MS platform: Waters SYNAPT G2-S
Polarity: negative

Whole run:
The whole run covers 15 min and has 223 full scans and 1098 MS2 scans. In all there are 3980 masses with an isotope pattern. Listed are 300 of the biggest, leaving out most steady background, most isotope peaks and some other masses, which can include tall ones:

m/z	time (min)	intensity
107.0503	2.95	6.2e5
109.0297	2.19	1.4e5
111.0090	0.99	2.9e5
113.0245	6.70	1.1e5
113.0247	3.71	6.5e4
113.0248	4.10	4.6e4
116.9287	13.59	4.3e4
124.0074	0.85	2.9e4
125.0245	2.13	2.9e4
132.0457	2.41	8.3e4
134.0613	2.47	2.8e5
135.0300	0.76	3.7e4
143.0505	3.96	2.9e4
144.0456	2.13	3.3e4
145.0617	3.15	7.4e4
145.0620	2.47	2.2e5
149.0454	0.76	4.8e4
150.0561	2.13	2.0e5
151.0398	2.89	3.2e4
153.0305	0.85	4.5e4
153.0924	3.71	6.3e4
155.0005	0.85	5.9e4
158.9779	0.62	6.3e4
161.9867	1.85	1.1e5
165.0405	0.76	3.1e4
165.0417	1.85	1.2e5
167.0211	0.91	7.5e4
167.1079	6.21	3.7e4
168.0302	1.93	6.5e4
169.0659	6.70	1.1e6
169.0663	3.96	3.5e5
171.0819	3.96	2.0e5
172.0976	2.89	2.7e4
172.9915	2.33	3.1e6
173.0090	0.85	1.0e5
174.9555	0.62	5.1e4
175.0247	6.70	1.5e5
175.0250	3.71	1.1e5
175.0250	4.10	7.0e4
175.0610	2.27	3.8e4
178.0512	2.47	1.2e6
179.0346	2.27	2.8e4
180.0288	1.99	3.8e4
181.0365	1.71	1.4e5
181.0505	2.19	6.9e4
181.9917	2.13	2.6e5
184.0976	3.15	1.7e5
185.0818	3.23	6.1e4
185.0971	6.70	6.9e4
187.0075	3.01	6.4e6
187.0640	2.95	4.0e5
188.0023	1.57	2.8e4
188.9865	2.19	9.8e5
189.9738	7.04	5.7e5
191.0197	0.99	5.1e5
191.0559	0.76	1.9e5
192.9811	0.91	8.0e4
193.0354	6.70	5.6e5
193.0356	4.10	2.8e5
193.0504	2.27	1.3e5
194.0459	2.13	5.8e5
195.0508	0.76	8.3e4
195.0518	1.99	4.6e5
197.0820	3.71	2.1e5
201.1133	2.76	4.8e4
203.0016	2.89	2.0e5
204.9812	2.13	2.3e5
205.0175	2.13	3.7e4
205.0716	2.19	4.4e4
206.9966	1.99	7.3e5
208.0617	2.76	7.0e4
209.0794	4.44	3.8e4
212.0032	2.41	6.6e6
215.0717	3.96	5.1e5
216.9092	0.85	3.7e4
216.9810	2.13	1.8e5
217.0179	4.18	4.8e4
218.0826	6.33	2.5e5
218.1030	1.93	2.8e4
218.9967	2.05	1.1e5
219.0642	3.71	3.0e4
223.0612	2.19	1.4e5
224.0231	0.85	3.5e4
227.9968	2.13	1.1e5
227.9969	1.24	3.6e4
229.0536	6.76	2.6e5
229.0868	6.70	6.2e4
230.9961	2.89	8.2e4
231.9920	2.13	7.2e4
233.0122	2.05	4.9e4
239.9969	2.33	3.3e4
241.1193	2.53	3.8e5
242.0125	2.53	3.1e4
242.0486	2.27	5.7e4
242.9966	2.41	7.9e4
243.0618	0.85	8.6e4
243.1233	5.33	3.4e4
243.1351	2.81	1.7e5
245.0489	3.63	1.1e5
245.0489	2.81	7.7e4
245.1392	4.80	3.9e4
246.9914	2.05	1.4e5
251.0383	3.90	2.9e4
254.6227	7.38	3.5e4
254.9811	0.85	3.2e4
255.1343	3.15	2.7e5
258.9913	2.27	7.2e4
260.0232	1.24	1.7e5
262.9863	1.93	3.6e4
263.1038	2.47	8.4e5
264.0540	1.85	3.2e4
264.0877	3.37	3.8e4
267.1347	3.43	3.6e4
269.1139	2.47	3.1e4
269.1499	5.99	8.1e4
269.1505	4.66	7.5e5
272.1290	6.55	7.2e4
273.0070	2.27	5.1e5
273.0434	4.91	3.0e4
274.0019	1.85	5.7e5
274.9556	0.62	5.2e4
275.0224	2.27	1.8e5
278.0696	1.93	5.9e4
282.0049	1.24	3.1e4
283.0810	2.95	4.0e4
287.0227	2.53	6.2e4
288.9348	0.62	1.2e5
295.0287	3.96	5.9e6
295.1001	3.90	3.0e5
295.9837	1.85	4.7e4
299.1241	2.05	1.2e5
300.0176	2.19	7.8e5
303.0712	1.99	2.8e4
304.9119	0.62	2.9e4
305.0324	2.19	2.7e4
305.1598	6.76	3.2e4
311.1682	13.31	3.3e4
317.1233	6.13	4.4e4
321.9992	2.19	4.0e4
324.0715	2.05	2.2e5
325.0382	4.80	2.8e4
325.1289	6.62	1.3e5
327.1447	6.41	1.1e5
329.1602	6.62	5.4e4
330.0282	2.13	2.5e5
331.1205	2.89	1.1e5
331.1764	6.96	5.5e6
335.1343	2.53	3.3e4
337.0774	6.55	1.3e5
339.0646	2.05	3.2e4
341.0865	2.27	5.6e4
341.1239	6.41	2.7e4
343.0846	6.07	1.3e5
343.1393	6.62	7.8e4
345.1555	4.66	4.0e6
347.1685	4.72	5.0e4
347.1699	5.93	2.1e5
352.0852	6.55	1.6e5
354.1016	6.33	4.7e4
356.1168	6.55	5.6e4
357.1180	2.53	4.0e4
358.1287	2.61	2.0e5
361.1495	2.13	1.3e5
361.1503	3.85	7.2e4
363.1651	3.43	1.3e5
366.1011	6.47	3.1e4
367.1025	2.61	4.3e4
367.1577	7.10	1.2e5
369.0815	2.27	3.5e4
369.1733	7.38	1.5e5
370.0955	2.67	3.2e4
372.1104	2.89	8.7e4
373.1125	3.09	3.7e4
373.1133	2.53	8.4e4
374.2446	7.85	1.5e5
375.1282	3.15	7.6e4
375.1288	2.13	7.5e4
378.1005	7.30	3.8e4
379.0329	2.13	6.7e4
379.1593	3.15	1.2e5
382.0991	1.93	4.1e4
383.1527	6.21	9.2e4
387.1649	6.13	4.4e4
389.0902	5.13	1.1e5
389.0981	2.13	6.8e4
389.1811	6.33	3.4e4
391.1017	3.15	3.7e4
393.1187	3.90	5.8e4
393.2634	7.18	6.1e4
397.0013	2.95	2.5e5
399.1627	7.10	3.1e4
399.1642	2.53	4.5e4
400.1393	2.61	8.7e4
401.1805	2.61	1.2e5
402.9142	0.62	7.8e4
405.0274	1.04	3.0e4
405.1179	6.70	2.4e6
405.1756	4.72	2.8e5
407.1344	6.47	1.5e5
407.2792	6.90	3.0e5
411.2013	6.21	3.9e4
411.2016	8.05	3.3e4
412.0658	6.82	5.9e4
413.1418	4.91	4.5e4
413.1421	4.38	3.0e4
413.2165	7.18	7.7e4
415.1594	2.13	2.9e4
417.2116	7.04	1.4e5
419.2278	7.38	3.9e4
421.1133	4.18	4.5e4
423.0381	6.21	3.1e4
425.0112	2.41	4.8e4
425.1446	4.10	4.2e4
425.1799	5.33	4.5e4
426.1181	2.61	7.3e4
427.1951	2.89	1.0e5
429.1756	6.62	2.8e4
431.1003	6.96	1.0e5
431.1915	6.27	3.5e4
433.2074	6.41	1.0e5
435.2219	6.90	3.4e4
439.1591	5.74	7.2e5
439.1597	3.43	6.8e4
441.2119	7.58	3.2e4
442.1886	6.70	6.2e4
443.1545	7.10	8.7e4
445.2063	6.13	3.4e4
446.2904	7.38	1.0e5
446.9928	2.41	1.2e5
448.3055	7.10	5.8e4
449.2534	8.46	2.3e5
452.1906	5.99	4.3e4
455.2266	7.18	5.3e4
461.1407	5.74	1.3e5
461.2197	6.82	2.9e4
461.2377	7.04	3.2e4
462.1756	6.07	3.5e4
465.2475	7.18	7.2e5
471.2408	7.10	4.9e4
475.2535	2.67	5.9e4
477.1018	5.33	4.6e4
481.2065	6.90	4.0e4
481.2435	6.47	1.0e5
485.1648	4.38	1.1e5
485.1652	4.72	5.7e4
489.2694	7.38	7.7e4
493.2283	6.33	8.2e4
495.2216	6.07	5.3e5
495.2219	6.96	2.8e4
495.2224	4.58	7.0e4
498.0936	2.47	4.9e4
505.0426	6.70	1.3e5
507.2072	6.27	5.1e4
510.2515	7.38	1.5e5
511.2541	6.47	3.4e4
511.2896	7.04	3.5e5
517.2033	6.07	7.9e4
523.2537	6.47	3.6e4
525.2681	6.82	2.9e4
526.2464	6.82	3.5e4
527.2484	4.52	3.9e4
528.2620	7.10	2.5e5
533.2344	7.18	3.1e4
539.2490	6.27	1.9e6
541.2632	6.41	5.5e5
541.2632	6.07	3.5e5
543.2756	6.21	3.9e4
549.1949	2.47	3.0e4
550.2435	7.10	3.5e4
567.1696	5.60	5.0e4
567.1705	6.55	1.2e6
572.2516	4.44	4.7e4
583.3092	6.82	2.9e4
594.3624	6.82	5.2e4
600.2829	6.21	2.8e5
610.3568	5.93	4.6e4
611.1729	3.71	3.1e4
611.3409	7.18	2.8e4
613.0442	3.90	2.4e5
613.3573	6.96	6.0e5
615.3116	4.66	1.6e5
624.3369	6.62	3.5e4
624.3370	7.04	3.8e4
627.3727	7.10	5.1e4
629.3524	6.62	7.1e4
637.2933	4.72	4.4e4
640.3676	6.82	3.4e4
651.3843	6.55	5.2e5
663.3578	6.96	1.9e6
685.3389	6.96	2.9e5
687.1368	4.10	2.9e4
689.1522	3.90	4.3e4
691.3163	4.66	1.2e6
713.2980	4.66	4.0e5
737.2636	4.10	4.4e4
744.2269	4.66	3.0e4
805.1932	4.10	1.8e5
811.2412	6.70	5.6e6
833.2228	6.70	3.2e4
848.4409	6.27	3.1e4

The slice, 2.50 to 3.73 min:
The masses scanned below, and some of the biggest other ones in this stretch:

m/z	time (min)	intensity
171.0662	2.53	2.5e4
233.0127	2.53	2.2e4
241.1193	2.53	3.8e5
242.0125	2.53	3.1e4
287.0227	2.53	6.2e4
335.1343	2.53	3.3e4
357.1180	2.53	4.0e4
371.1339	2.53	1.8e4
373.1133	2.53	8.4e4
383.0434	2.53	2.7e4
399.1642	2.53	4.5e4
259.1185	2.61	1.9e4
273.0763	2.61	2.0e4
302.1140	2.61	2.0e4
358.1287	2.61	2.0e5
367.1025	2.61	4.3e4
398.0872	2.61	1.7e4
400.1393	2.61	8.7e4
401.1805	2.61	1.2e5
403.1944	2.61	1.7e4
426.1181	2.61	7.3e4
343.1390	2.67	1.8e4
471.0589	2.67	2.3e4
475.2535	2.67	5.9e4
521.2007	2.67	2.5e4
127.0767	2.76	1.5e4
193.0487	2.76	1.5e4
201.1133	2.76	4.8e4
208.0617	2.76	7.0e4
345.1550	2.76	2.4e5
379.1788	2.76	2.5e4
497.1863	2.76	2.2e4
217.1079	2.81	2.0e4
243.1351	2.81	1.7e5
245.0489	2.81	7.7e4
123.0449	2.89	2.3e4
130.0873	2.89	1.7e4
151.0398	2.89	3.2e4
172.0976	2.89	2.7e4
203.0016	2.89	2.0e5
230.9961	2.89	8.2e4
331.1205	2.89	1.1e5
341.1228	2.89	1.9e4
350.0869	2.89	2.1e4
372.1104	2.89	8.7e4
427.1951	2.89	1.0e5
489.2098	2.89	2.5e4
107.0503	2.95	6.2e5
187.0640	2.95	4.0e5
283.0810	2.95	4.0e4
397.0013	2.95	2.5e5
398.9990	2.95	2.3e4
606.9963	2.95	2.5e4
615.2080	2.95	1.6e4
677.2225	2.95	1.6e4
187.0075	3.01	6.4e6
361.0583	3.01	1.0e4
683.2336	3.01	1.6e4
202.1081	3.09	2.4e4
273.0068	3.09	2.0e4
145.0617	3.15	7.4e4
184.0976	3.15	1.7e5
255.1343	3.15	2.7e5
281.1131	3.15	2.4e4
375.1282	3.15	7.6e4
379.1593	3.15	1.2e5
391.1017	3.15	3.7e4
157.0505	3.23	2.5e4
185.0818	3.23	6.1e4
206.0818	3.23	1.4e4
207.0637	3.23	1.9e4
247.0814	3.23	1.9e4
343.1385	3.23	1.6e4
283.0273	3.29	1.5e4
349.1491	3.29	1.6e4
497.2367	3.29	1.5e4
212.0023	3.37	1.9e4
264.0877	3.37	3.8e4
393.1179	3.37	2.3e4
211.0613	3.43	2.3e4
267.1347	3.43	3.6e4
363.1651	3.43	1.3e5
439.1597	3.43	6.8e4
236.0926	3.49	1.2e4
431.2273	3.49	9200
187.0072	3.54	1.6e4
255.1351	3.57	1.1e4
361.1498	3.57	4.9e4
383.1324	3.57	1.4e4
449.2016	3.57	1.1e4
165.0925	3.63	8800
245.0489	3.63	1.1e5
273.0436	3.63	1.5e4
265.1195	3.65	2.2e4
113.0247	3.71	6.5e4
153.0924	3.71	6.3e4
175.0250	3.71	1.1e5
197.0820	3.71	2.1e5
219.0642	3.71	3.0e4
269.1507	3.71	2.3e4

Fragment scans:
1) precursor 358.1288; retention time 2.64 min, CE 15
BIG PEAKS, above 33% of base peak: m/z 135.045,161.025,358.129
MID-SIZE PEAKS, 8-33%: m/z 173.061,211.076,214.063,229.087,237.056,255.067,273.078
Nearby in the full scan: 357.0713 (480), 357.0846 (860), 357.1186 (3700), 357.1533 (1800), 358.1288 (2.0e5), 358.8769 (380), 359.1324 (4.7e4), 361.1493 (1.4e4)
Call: Ion formula probably C19H20NO6-. Estimated probability 0.54.
Annotated peaks: m/z 135.045 C8H7O2- | m/z 161.025 C9H5O3- (loss of C10H15NO3) | m/z 173.061 C11H9O2- (loss of C8H11NO4) | m/z 211.076 C14H11O2- (loss of C5H9NO4) | m/z 229.087 C14H13O3- (loss of C5H7NO3) | m/z 237.056 C15H9O3- (loss of C4H11NO3) | m/z 255.067 C15H11O4- (loss of C4H9NO2) | m/z 273.078 C15H13O5- (loss of C4H7NO) | m/z 358.129 C19H20NO6- precursor

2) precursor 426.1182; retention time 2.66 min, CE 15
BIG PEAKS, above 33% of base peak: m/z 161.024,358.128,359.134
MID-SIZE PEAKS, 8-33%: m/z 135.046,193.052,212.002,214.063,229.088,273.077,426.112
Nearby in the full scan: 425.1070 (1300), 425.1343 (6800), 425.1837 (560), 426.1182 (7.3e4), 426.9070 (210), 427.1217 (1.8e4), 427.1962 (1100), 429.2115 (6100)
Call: Formula candidates: C14H24N3O10S-, score 0.20. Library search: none.

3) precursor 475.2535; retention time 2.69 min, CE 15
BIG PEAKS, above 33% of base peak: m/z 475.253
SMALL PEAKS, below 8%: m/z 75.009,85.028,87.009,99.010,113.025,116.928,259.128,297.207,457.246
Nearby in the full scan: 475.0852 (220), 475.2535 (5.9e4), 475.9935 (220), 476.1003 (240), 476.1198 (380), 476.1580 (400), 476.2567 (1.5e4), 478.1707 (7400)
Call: Ion formula probably C23H39O10-. Estimated probability 0.61.
Annotated peaks: m/z 75.009 C2H3O3- | m/z 85.028 C4H5O2- | m/z 87.009 C3H3O3- | m/z 99.010 C4H3O3- | m/z 113.025 C5H5O3- | m/z 297.207 C17H29O4- (loss of C6H10O6) | m/z 457.246 C23H37O9- (loss of H2O) | m/z 475.253 C23H39O10- precursor

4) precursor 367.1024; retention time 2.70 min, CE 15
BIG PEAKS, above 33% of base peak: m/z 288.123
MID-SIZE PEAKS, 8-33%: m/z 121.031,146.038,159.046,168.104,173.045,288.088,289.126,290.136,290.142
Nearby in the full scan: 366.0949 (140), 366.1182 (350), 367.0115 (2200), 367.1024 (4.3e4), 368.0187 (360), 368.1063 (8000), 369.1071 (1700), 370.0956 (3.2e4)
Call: Ion formula probably C17H19O9-. This scan alone may not settle the call. Much of the strong signal is not assigned to this ion.

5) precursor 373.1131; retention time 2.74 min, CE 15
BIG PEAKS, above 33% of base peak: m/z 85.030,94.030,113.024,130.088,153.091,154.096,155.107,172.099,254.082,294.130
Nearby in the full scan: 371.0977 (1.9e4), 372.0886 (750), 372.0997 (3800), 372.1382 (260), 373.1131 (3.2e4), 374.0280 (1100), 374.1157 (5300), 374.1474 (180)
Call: Ion formula probably C16H21O10-. Much of the strong signal is not assigned to this ion.

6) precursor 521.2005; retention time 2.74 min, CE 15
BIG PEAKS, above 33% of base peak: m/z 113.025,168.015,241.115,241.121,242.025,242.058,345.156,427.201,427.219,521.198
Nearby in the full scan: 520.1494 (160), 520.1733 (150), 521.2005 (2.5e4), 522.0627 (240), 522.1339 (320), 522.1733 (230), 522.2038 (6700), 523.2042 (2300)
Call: Ion formula probably C26H33O11-. This scan alone may not settle the call.

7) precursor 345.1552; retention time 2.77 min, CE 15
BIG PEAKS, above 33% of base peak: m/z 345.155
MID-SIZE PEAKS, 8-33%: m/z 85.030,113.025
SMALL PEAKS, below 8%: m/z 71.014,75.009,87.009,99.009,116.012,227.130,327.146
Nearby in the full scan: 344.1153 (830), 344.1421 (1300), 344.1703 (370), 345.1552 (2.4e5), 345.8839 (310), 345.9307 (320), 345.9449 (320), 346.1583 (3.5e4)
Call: C16H25O8-; most likely C16H26O8 as [M-H]-. No structure assigned. Estimated probability 0.90.
Annotated peaks: m/z 71.014 C3H3O2- | m/z 75.009 C2H3O3- | m/z 85.030 C4H5O2- | m/z 87.009 C3H3O3- | m/z 99.009 C4H3O3- | m/z 113.025 C5H5O3- | m/z 227.130 C12H19O4- (loss of C4H6O4) | m/z 327.146 C16H23O7- (loss of H2O) | m/z 345.155 C16H25O8- precursor

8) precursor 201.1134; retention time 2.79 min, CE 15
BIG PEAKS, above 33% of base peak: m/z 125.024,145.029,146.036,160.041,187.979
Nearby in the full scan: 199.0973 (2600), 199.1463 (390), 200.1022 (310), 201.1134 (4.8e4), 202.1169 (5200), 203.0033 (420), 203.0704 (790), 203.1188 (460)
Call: Ion formula probably C10H17O4-. Much of the strong signal is not assigned to this ion.

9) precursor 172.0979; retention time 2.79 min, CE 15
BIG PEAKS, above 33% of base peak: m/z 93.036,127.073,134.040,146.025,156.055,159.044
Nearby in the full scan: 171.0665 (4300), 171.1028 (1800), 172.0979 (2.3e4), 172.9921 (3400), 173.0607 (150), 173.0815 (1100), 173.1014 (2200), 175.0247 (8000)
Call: Ion formula probably C8H14NO3-. Much of the strong signal is not assigned to this ion.

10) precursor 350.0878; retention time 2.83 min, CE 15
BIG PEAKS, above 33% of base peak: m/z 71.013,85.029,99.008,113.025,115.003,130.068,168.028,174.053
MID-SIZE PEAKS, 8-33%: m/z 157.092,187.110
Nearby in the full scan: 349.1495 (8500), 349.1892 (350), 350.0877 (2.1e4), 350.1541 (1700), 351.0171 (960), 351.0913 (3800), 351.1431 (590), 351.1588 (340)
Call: Ion formula probably C16H16NO8-. Estimated probability 0.57.
Ranked candidates for C16H17NO8 [M-H]-: O=C(O)C1OC(OC2C(=NO)C=Cc3ccccc32)C(O)C(O)C1O: 0.13 | Indolylacetylglucuronide, O=C(Cc1c[nH]c2ccccc12)OC1OC(C(=O)O)C(O)C(O)C1O: 0.11 | Cc1cc(=O)c2ccccc2n1OC1OC(C(=O)O)C(O)C(O)C1O: 0.04 | O=C(O)C1OC(ON(O)c2ccc3ccccc3c2)C(O)C(O)C1O: 0.04 | something else: 0.68
Annotated peaks: m/z 71.013 C3H3O2- | m/z 85.029 C4H5O2- | m/z 99.008 C4H3O3- | m/z 113.025 C5H5O3- | m/z 115.003 C4H3O4-

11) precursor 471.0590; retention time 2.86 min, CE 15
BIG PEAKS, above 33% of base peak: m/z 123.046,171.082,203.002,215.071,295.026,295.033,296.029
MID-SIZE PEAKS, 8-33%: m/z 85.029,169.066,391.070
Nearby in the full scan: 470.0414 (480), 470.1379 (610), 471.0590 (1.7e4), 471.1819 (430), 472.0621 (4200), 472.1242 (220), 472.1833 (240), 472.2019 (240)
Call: Precursor loses C6H8O6 to 295.026. No formula scored well. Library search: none.

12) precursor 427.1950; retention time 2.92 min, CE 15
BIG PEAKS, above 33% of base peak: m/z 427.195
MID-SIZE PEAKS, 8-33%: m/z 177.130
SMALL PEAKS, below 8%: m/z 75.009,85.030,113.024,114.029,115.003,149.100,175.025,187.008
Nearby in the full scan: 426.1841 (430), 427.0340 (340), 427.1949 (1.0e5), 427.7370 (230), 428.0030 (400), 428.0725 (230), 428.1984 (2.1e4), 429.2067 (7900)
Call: Ion formula probably C21H31O9-. This scan alone may not settle the call. Estimated probability 0.75.
Annotated peaks: m/z 75.009 C2H3O3- | m/z 85.030 C4H5O2- | m/z 113.024 C5H5O3- | m/z 115.003 C4H3O4- | m/z 175.025 C6H7O6- | m/z 177.130 C12H17O- | m/z 427.195 C21H31O9- precursor

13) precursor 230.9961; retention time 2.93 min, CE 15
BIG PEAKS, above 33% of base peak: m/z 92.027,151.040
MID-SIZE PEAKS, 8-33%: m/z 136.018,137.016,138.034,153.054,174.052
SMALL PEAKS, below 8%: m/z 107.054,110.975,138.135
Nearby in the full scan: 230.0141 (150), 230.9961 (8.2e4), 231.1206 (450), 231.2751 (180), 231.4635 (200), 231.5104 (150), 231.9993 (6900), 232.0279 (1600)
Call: C8H7O6S-; most likely C8H8O6S as [M-H]-. No structure assigned. Estimated probability 0.81.
Annotated peaks: m/z 110.975 CH3O4S- (loss of C7H4O2) | m/z 151.040 C8H7O3- (loss of SO3)

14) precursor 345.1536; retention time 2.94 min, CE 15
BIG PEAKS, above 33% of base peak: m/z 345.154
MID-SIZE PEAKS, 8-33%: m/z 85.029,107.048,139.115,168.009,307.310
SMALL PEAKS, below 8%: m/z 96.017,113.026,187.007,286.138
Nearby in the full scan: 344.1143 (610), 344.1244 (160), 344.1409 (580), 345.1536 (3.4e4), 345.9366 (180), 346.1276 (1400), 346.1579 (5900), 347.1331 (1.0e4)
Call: Ion formula probably C16H25O8-. This scan alone may not settle the call.

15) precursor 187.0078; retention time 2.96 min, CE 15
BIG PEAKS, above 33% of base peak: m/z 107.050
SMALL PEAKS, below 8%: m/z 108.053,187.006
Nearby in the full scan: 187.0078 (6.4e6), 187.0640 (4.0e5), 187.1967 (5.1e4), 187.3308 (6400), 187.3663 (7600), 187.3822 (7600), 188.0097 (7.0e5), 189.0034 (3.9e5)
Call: [M-H]- of C7H8O4S, probably p-Cresol sulfate, Cc1ccc(OS(=O)(=O)O)cc1. Estimated probability 0.72. Likely class: Organic sulfuric acids and derivatives.
Ranked candidates for C7H8O4S [M-H]-: p-Cresol sulfate, Cc1ccc(OS(=O)(=O)O)cc1: 0.72 | o-cresol sulfate, Cc1ccccc1OS(=O)(=O)O: 0.05 | something else: 0.23
Annotated peaks: m/z 107.050 C7H7O- (loss of SO3) | m/z 187.006 C7H7O4S- precursor

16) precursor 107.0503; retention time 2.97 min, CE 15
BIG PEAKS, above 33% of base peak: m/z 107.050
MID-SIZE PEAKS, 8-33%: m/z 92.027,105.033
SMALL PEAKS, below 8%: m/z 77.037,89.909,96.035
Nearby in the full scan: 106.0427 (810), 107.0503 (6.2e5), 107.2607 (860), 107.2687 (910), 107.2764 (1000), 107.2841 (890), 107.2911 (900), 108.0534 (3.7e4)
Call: Elutes with scan 15, whose fragments include this mass, so it may be a piece broken off in the ion source. Going by this scan only: Ion formula C7H7O-; adduct and structure open.

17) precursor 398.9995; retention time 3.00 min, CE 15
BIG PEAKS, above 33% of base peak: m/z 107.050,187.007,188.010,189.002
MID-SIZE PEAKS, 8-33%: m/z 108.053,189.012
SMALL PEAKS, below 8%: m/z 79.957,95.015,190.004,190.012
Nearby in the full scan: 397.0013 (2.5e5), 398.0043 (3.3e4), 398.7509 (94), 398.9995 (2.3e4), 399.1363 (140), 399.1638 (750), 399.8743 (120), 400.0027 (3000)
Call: Formula candidates: C10H13N2O11P2-, score 0.13; C10H11N2O13S-, score 0.09. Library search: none.

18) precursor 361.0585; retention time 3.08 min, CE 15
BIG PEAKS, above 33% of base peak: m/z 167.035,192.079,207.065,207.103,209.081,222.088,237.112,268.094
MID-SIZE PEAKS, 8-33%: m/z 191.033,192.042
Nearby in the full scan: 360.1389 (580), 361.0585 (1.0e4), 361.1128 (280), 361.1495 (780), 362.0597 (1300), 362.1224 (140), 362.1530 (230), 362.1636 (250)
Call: No formula scored well. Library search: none.

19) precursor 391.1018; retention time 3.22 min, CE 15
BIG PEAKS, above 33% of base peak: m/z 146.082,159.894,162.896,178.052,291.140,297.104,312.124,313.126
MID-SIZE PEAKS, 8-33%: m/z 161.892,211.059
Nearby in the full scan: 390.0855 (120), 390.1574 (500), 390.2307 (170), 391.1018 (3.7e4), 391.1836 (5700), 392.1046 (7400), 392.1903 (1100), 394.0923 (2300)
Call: No formula scored well. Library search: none.

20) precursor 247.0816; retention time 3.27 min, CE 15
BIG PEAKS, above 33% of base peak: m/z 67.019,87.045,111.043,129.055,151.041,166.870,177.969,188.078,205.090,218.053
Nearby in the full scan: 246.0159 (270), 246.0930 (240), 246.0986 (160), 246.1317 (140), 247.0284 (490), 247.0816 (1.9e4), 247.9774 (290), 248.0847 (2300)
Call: Precursor loses C6H12O6 to 67.019. No formula scored well. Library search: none.

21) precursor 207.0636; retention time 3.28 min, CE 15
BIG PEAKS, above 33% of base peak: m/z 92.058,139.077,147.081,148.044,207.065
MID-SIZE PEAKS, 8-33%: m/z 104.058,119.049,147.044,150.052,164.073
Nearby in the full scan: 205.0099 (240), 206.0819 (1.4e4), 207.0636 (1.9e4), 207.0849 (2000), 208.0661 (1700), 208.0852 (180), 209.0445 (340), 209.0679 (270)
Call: Ion formula C9H12NaO4-; adduct and structure open. This ion alone may not settle the call. Much of the strong signal is not assigned to this ion.

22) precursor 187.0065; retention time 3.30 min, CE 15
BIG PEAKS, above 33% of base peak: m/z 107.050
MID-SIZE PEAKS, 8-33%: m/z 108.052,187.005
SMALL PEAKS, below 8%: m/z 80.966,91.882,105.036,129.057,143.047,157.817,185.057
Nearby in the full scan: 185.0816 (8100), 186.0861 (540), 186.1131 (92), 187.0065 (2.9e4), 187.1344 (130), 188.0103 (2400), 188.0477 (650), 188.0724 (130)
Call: C7H7O4S-; most likely C7H8O4S as [M-H]-. No structure assigned. This scan alone may not settle the call. Estimated probability 0.83.
Ranked candidates for C7H8O4S [M-H]-: p-Cresol sulfate, Cc1ccc(OS(=O)(=O)O)cc1: 0.21 | o-cresol sulfate, Cc1ccccc1OS(=O)(=O)O: 0.04 | something else: 0.75
Annotated peaks: m/z 107.050 C7H7O- (loss of SO3) | m/z 187.005 C7H7O4S- precursor

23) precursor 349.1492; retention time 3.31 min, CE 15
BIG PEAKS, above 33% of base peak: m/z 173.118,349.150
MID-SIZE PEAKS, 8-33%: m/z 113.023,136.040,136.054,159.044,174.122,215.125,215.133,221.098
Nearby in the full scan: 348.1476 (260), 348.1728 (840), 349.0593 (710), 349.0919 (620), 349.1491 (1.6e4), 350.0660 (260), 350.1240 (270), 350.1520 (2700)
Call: Precursor loses C6H8O6 to 173.118. No formula scored well. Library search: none.

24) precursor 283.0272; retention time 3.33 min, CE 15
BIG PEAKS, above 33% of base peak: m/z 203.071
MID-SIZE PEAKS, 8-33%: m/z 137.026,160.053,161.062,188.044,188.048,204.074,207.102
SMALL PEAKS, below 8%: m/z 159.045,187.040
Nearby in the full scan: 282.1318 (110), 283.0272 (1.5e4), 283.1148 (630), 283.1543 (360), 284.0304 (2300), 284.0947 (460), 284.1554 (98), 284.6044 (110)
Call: Ion formula probably C12H11O6S-. This scan alone may not settle the call. Estimated probability 0.78.
Annotated peaks: m/z 137.026 C7H5O3- (loss of C5H6O3S) | m/z 159.045 C10H7O2- (loss of C2H4O4S) | m/z 161.062 C10H9O2- (loss of C2H2O4S) | m/z 187.040 C11H7O3- (loss of CH4O3S) | m/z 203.071 C12H11O3- (loss of SO3)

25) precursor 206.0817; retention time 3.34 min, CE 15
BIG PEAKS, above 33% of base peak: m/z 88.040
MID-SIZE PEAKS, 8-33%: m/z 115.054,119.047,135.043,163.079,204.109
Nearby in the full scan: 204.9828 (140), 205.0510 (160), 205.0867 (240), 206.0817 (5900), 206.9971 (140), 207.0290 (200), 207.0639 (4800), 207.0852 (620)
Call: Ion formula probably C11H12NO3-. Estimated probability 0.77.
Ranked candidates for C11H13NO3 [M-H]-: phenylacetylalanine, CC(NC(=O)Cc1ccccc1)C(=O)O: 0.23 | phenylacetyl-beta-alanine, O=C(O)CCNC(=O)Cc1ccccc1: 0.06 | 2-[methyl-(2-phenylacetyl)amino]acetic acid, CN(CC(=O)O)C(=O)Cc1ccccc1: 0.03 | something else: 0.68
Annotated peaks: m/z 88.040 C3H6NO2- (loss of C8H6O) | m/z 115.054 C9H7- (loss of C2H5NO3)

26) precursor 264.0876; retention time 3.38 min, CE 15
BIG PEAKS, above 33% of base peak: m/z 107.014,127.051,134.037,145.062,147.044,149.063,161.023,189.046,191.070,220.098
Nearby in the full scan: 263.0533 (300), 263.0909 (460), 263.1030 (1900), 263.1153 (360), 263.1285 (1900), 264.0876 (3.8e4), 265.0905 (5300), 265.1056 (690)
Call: Ion formula probably C13H14NO5-. Much of the strong signal is not assigned to this ion.

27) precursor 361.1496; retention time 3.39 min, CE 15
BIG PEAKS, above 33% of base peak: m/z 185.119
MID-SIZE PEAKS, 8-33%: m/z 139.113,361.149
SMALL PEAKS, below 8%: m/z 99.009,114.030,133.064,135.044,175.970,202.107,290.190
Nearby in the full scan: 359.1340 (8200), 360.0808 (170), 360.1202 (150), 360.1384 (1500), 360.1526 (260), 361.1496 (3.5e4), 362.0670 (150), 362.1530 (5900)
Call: Ion formula probably C16H25O9-. Estimated probability 0.67.
Annotated peaks: m/z 99.009 C4H3O3- | m/z 139.113 C9H15O- | m/z 185.119 C10H17O3- (loss of C6H8O6) | m/z 361.149 C16H25O9- precursor

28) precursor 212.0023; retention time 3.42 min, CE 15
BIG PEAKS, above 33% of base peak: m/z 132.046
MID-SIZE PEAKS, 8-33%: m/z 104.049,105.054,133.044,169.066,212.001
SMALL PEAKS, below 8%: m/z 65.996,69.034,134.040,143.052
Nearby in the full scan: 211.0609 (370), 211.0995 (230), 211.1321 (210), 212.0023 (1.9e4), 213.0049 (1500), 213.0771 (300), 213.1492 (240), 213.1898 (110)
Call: C8H6NO4S-; most likely C8H7NO4S as [M-H]-. No structure assigned. Estimated probability 0.82.
Annotated peaks: m/z 132.046 C8H6NO- (loss of SO3) | m/z 212.001 C8H6NO4S- precursor

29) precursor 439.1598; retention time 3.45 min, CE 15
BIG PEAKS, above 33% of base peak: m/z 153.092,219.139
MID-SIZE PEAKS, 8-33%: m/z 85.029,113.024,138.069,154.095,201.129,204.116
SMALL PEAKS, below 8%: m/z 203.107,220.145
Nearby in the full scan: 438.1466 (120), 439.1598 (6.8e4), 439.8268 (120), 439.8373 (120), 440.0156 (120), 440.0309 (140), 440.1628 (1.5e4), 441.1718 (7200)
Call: C21H27O10-; most likely C21H28O10 as [M-H]-. No structure assigned. Estimated probability 0.86.
Ranked candidates for C21H28O10 [M-H]-: CC(C=CC1(O)C(C)=CC(=O)CC1(C)C)=CC(=O)OC1OC(C(=O)O)C(O)C(O)C1O (in silico): 0.15 | something else: 0.85
Annotated peaks: m/z 85.029 C4H5O2- | m/z 113.024 C5H5O3- | m/z 153.092 C9H13O2- | m/z 201.129 C14H17O- | m/z 203.107 C13H15O2- | m/z 219.139 C14H19O2-

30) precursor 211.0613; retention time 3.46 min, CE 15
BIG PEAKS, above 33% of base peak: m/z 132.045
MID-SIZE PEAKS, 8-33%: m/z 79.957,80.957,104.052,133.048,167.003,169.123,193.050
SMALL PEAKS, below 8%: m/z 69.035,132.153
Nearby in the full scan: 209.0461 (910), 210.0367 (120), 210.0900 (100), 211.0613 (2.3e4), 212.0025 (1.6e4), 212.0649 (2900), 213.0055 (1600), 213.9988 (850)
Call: Ion formula probably C10H11O5-. This scan alone may not settle the call. Much of the strong signal is not assigned to this ion.

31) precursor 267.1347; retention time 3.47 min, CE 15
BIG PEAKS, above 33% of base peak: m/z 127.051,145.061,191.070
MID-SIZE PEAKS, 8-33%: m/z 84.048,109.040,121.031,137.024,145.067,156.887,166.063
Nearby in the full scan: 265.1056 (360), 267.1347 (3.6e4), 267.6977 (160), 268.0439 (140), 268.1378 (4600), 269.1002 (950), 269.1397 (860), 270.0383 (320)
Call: Ion formula probably C13H19N2O4-. Estimated probability 0.81. Likely class: Carboxylic acids and derivatives.
Annotated peaks: m/z 109.040 C5H5N2O- (loss of C8H14O3) | m/z 121.031 C7H5O2- (loss of C6H14N2O2) | m/z 127.051 C5H7N2O2- (loss of C8H12O2) | m/z 137.024 C7H5O3- (loss of C6H14N2O) | m/z 145.061 C5H9N2O3- (loss of C8H10O) | m/z 145.067 C10H9O- (loss of C3H10N2O3)

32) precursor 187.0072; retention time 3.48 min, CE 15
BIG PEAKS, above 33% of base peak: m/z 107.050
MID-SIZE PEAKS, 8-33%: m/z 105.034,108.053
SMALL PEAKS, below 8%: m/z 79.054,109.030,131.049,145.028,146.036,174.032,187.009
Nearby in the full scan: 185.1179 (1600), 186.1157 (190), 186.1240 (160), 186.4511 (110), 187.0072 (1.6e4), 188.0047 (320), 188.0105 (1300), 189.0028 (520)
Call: [M-H]- of C7H8O4S, probably p-Cresol sulfate, Cc1ccc(OS(=O)(=O)O)cc1. Estimated probability 0.82.
Ranked candidates for C7H8O4S [M-H]-: p-Cresol sulfate, Cc1ccc(OS(=O)(=O)O)cc1: 0.82 | something else: 0.18
Annotated peaks: m/z 105.034 C7H5O- (loss of H2O3S) | m/z 107.050 C7H7O- (loss of SO3) | m/z 187.009 C7H7O4S- precursor

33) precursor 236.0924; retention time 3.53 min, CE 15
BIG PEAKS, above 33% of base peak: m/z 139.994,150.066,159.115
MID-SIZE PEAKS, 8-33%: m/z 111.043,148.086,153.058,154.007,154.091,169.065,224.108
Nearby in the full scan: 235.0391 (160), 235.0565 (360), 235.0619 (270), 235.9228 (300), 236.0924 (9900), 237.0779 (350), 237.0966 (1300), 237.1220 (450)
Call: Ion formula C12H14NO4-; adduct and structure open. This scan alone may not settle the call. Much of the strong signal is not assigned to this ion.

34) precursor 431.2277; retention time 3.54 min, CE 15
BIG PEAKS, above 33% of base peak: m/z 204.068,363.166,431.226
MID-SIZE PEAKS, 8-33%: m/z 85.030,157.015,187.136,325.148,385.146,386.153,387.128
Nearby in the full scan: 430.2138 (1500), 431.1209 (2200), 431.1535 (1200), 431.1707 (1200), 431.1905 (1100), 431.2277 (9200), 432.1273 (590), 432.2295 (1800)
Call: Precursor loses C5H8 to 363.166. No formula scored well. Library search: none.

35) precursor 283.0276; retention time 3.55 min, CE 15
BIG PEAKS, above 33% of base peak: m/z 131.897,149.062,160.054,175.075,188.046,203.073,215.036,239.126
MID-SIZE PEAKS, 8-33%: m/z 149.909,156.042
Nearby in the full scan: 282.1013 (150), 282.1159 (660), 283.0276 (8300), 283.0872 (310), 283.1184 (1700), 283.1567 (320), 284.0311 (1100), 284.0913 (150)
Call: Ion formula probably C12H11O6S-. This scan alone may not settle the call. Much of the strong signal is not assigned to this ion.

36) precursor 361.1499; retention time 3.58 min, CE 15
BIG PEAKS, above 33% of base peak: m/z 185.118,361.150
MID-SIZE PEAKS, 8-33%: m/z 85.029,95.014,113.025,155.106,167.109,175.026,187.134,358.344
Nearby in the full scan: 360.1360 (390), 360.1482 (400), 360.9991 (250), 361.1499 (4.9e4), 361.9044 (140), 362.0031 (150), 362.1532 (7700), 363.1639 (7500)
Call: C16H25O9-; most likely C16H26O9 as [M-H]-. No structure assigned. Estimated probability 0.80.
Annotated peaks: m/z 85.029 C4H5O2- | m/z 95.014 C5H3O2- | m/z 113.025 C5H5O3- | m/z 167.109 C10H15O2- (loss of C6H10O7) | m/z 175.026 C6H7O6- (loss of C10H18O3) | m/z 185.118 C10H17O3- (loss of C6H8O6) | m/z 187.134 C10H19O3- (loss of C6H6O6) | m/z 361.150 C16H25O9- precursor

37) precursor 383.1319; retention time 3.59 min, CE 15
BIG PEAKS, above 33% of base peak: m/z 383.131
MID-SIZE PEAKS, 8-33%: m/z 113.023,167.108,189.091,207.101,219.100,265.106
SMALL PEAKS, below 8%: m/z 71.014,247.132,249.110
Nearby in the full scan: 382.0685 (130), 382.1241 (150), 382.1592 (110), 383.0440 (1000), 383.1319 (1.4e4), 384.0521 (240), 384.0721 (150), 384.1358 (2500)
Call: Elutes with scan 36, and the two masses fit one molecule, C16H26O9, as [M-H]- there and [M+Na-2H]- here. That would make the ion C16H24NaO9-.
Annotated peaks: m/z 71.014 C3H3O2- | m/z 167.108 C10H15O2- | m/z 207.101 C10H16NaO3- (loss of C6H8O6) | m/z 219.100 C11H16NaO3- (loss of C5H8O6) | m/z 247.132 C13H20NaO3- (loss of C3H4O6) | m/z 249.110 C12H18NaO4- (loss of C4H6O5) | m/z 265.106 C12H18NaO5- (loss of C4H6O4) | m/z 383.131 C16H24NaO9- precursor

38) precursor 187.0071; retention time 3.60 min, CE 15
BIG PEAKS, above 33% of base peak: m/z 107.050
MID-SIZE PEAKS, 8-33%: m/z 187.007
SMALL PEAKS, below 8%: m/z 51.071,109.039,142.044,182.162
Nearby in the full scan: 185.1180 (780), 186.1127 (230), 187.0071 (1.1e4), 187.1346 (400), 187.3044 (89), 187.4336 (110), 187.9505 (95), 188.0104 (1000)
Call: Ion formula probably C7H7O4S-. Estimated probability 0.68.
Ranked candidates for C7H8O4S [M-H]-: p-Cresol sulfate, Cc1ccc(OS(=O)(=O)O)cc1: 0.26 | something else: 0.74
Annotated peaks: m/z 107.050 C7H7O- (loss of SO3) | m/z 187.007 C7H7O4S- precursor

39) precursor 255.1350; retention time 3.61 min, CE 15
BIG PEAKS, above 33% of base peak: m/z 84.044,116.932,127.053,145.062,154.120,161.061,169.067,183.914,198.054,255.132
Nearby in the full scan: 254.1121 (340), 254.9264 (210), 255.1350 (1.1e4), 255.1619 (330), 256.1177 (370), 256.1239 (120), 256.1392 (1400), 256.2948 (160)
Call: Ion formula probably C12H19N2O4-. This spectrum alone may not be enough to confirm it.

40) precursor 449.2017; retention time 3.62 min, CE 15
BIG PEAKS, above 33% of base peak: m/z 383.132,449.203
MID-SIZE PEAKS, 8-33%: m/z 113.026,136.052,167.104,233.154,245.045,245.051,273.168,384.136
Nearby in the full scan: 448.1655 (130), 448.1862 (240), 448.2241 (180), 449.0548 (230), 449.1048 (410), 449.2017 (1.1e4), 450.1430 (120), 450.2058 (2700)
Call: Precursor loses C6H8O6 to 273.168. No formula scored well. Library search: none.

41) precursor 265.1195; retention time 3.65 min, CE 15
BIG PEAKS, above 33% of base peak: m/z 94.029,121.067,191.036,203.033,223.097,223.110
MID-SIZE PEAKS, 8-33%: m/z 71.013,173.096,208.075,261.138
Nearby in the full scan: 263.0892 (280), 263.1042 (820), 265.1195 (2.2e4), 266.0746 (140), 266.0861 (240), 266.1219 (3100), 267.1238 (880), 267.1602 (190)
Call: C13H17N2O4-; most likely C13H18N2O4 as [M-H]-. No structure assigned. This scan alone may not settle the call. Estimated probability 0.83.
Ranked candidates for C13H18N2O4 [M-H]-: CC(=O)NC(CCCCn1cccc1C=O)C(=O)O (in silico): 0.17 | CC(=O)NC(CCCCn1ccccc1=O)C(=O)O (in silico): 0.03 | something else: 0.80
Annotated peaks: m/z 71.013 C3H3O2- (loss of C10H14N2O2) | m/z 94.029 C5H4NO- (loss of C8H13NO3) | m/z 121.067 C8H9O- (loss of C5H8N2O3) | m/z 191.036 C10H7O4- (loss of C3H10N2) | m/z 223.097 C12H15O4- (loss of CH2N2) | m/z 223.110 C11H15N2O3- (loss of C2H2O)

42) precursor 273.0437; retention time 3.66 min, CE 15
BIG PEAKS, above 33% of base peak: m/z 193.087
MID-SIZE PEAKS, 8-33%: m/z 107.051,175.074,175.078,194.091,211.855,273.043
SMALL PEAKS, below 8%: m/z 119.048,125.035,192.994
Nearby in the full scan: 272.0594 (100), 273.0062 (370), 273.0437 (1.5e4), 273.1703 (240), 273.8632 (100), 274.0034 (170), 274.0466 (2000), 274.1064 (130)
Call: Ion formula probably C11H13O6S-. This spectrum alone may not be enough to confirm it. Estimated probability 0.68.
Ranked candidates for C11H14O6S [M-H]-: [4-(4-hydroxybut-1-enyl)-2-methoxyphenyl] hydrogen sulfate, COc1cc(C=CCCO)ccc1OS(=O)(=O)O: 0.07 | COc1cc(C=CC(C)O)ccc1OS(=O)(=O)O (in silico): 0.04 | something else: 0.89
Annotated peaks: m/z 107.051 C7H7O- (loss of C4H6O5S) | m/z 175.078 C11H11O2- (loss of H2O4S) | m/z 193.087 C11H13O3- (loss of SO3) | m/z 273.043 C11H13O6S- precursor

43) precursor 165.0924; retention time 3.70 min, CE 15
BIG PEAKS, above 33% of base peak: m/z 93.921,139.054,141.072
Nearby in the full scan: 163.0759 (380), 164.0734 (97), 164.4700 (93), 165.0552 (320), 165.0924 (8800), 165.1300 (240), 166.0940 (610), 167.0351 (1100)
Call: Ion formula C10H13O2-; adduct and structure open. This scan alone may not settle the call. Much of the strong signal is not assigned to this ion.

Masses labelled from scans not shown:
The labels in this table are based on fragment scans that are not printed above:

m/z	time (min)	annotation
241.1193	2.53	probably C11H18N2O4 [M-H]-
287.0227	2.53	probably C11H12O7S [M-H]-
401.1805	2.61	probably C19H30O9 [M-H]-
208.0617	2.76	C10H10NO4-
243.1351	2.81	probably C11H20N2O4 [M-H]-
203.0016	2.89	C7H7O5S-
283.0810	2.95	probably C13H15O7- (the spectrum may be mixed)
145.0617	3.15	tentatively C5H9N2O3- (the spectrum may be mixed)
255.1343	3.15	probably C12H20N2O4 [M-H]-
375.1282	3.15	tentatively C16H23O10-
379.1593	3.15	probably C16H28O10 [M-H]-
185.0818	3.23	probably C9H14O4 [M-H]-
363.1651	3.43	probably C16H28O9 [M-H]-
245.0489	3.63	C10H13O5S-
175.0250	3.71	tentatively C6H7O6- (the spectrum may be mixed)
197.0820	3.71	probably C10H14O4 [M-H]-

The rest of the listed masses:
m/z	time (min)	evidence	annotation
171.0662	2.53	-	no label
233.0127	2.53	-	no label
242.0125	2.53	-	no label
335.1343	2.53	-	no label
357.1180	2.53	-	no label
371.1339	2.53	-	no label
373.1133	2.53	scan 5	tentatively C16H21O10- (the spectrum may be mixed)
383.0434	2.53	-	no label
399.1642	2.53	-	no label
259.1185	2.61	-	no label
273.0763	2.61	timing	probably an in-source fragment of the molecule that gives 358.1287 (tentatively C19H20NO6-)
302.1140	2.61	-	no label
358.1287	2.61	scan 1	tentatively C19H20NO6-
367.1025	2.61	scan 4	tentatively C17H19O9- (the spectrum may be mixed)
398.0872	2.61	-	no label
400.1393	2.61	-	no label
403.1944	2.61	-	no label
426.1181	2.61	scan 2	no label
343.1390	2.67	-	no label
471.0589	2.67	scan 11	no label
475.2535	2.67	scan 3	tentatively C23H39O10-
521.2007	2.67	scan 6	tentatively C26H33O11-
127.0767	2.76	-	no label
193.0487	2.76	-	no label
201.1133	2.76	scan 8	tentatively C10H17O4- (the spectrum may be mixed)
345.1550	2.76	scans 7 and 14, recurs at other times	probably C16H26O8 [M-H]- (perhaps background, or a peak's tail)
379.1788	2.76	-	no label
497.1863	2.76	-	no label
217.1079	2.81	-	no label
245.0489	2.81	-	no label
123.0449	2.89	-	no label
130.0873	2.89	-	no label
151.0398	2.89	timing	probably an in-source fragment of the molecule that gives 230.9961 (C8H8O6S)
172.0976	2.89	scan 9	tentatively C8H14NO3- (the spectrum may be mixed)
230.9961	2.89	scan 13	probably C8H8O6S [M-H]-
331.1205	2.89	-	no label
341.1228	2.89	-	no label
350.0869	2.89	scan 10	tentatively C16H16NO8-
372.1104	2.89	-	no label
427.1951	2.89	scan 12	tentatively C21H31O9-
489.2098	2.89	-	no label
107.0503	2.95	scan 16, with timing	C7H7O-, probably an in-source fragment of the molecule that gives 187.0075 (likely p-Cresol sulfate)
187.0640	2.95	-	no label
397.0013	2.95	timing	probably [2M+Na-2H]- of the molecule that gives 187.0075 (likely p-Cresol sulfate)
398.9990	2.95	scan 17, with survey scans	probably an isotope peak of 397.0013
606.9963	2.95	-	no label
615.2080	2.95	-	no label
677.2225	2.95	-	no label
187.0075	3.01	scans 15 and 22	likely p-Cresol sulfate, C7H8O4S [M-H]-
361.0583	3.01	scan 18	no label
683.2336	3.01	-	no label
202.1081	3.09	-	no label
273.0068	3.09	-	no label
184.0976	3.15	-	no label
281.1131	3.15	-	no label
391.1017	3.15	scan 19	no label
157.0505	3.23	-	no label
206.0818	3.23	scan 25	tentatively C11H12NO3-
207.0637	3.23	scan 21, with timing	probably [M+Na-2H]- of the molecule that gives 185.0818 (C9H14O4)
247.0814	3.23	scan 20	no label
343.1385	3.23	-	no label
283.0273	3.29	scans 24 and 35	tentatively C12H11O6S-
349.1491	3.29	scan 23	no label
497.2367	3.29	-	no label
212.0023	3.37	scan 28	probably C8H7NO4S [M-H]-
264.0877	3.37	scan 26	tentatively C13H14NO5- (the spectrum may be mixed)
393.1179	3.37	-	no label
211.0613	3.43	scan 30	tentatively C10H11O5- (the spectrum may be mixed)
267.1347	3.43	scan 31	tentatively C13H19N2O4-
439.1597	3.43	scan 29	probably C21H28O10 [M-H]-
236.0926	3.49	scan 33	probably C12H14NO4- (the spectrum may be mixed)
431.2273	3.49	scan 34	no label
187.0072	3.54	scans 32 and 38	likely p-Cresol sulfate, C7H8O4S [M-H]-
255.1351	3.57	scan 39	tentatively C12H19N2O4-
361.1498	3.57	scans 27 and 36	probably C16H26O9 [M-H]-
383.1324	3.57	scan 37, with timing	probably [M+Na-2H]- of the molecule that gives 361.1498 (C16H26O9)
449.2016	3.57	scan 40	no label
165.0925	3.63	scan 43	probably C10H13O2- (the spectrum may be mixed)
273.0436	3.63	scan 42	tentatively C11H13O6S-
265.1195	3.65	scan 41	probably C13H18N2O4 [M-H]-
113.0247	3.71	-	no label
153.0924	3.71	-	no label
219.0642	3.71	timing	probably [M+Na-2H]- of the molecule that gives 197.0820 (C10H14O4)
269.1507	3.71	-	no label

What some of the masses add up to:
- At 2.89 min, 2 masses probably come from one molecule, C8H8O6S: 230.9961 [M-H]- and 151.0398 fragment.
- At 3.01 min, 3 masses probably come from one molecule, likely p-Cresol sulfate (C7H8O4S): 187.0075 [M-H]-, 397.0013 [2M+Na-2H]- and 107.0503 fragment.
- At 3.23 min, 2 masses probably come from one molecule, C9H14O4: 185.0818 [M-H]- and 207.0637 [M+Na-2H]-.
- At 3.57 min, 2 masses probably come from one molecule, C16H26O9: 361.1498 [M-H]- and 383.1324 [M+Na-2H]-.
- At 3.71 min, 2 masses probably come from one molecule, C10H14O4: 197.0820 [M-H]- and 219.0642 [M+Na-2H]-.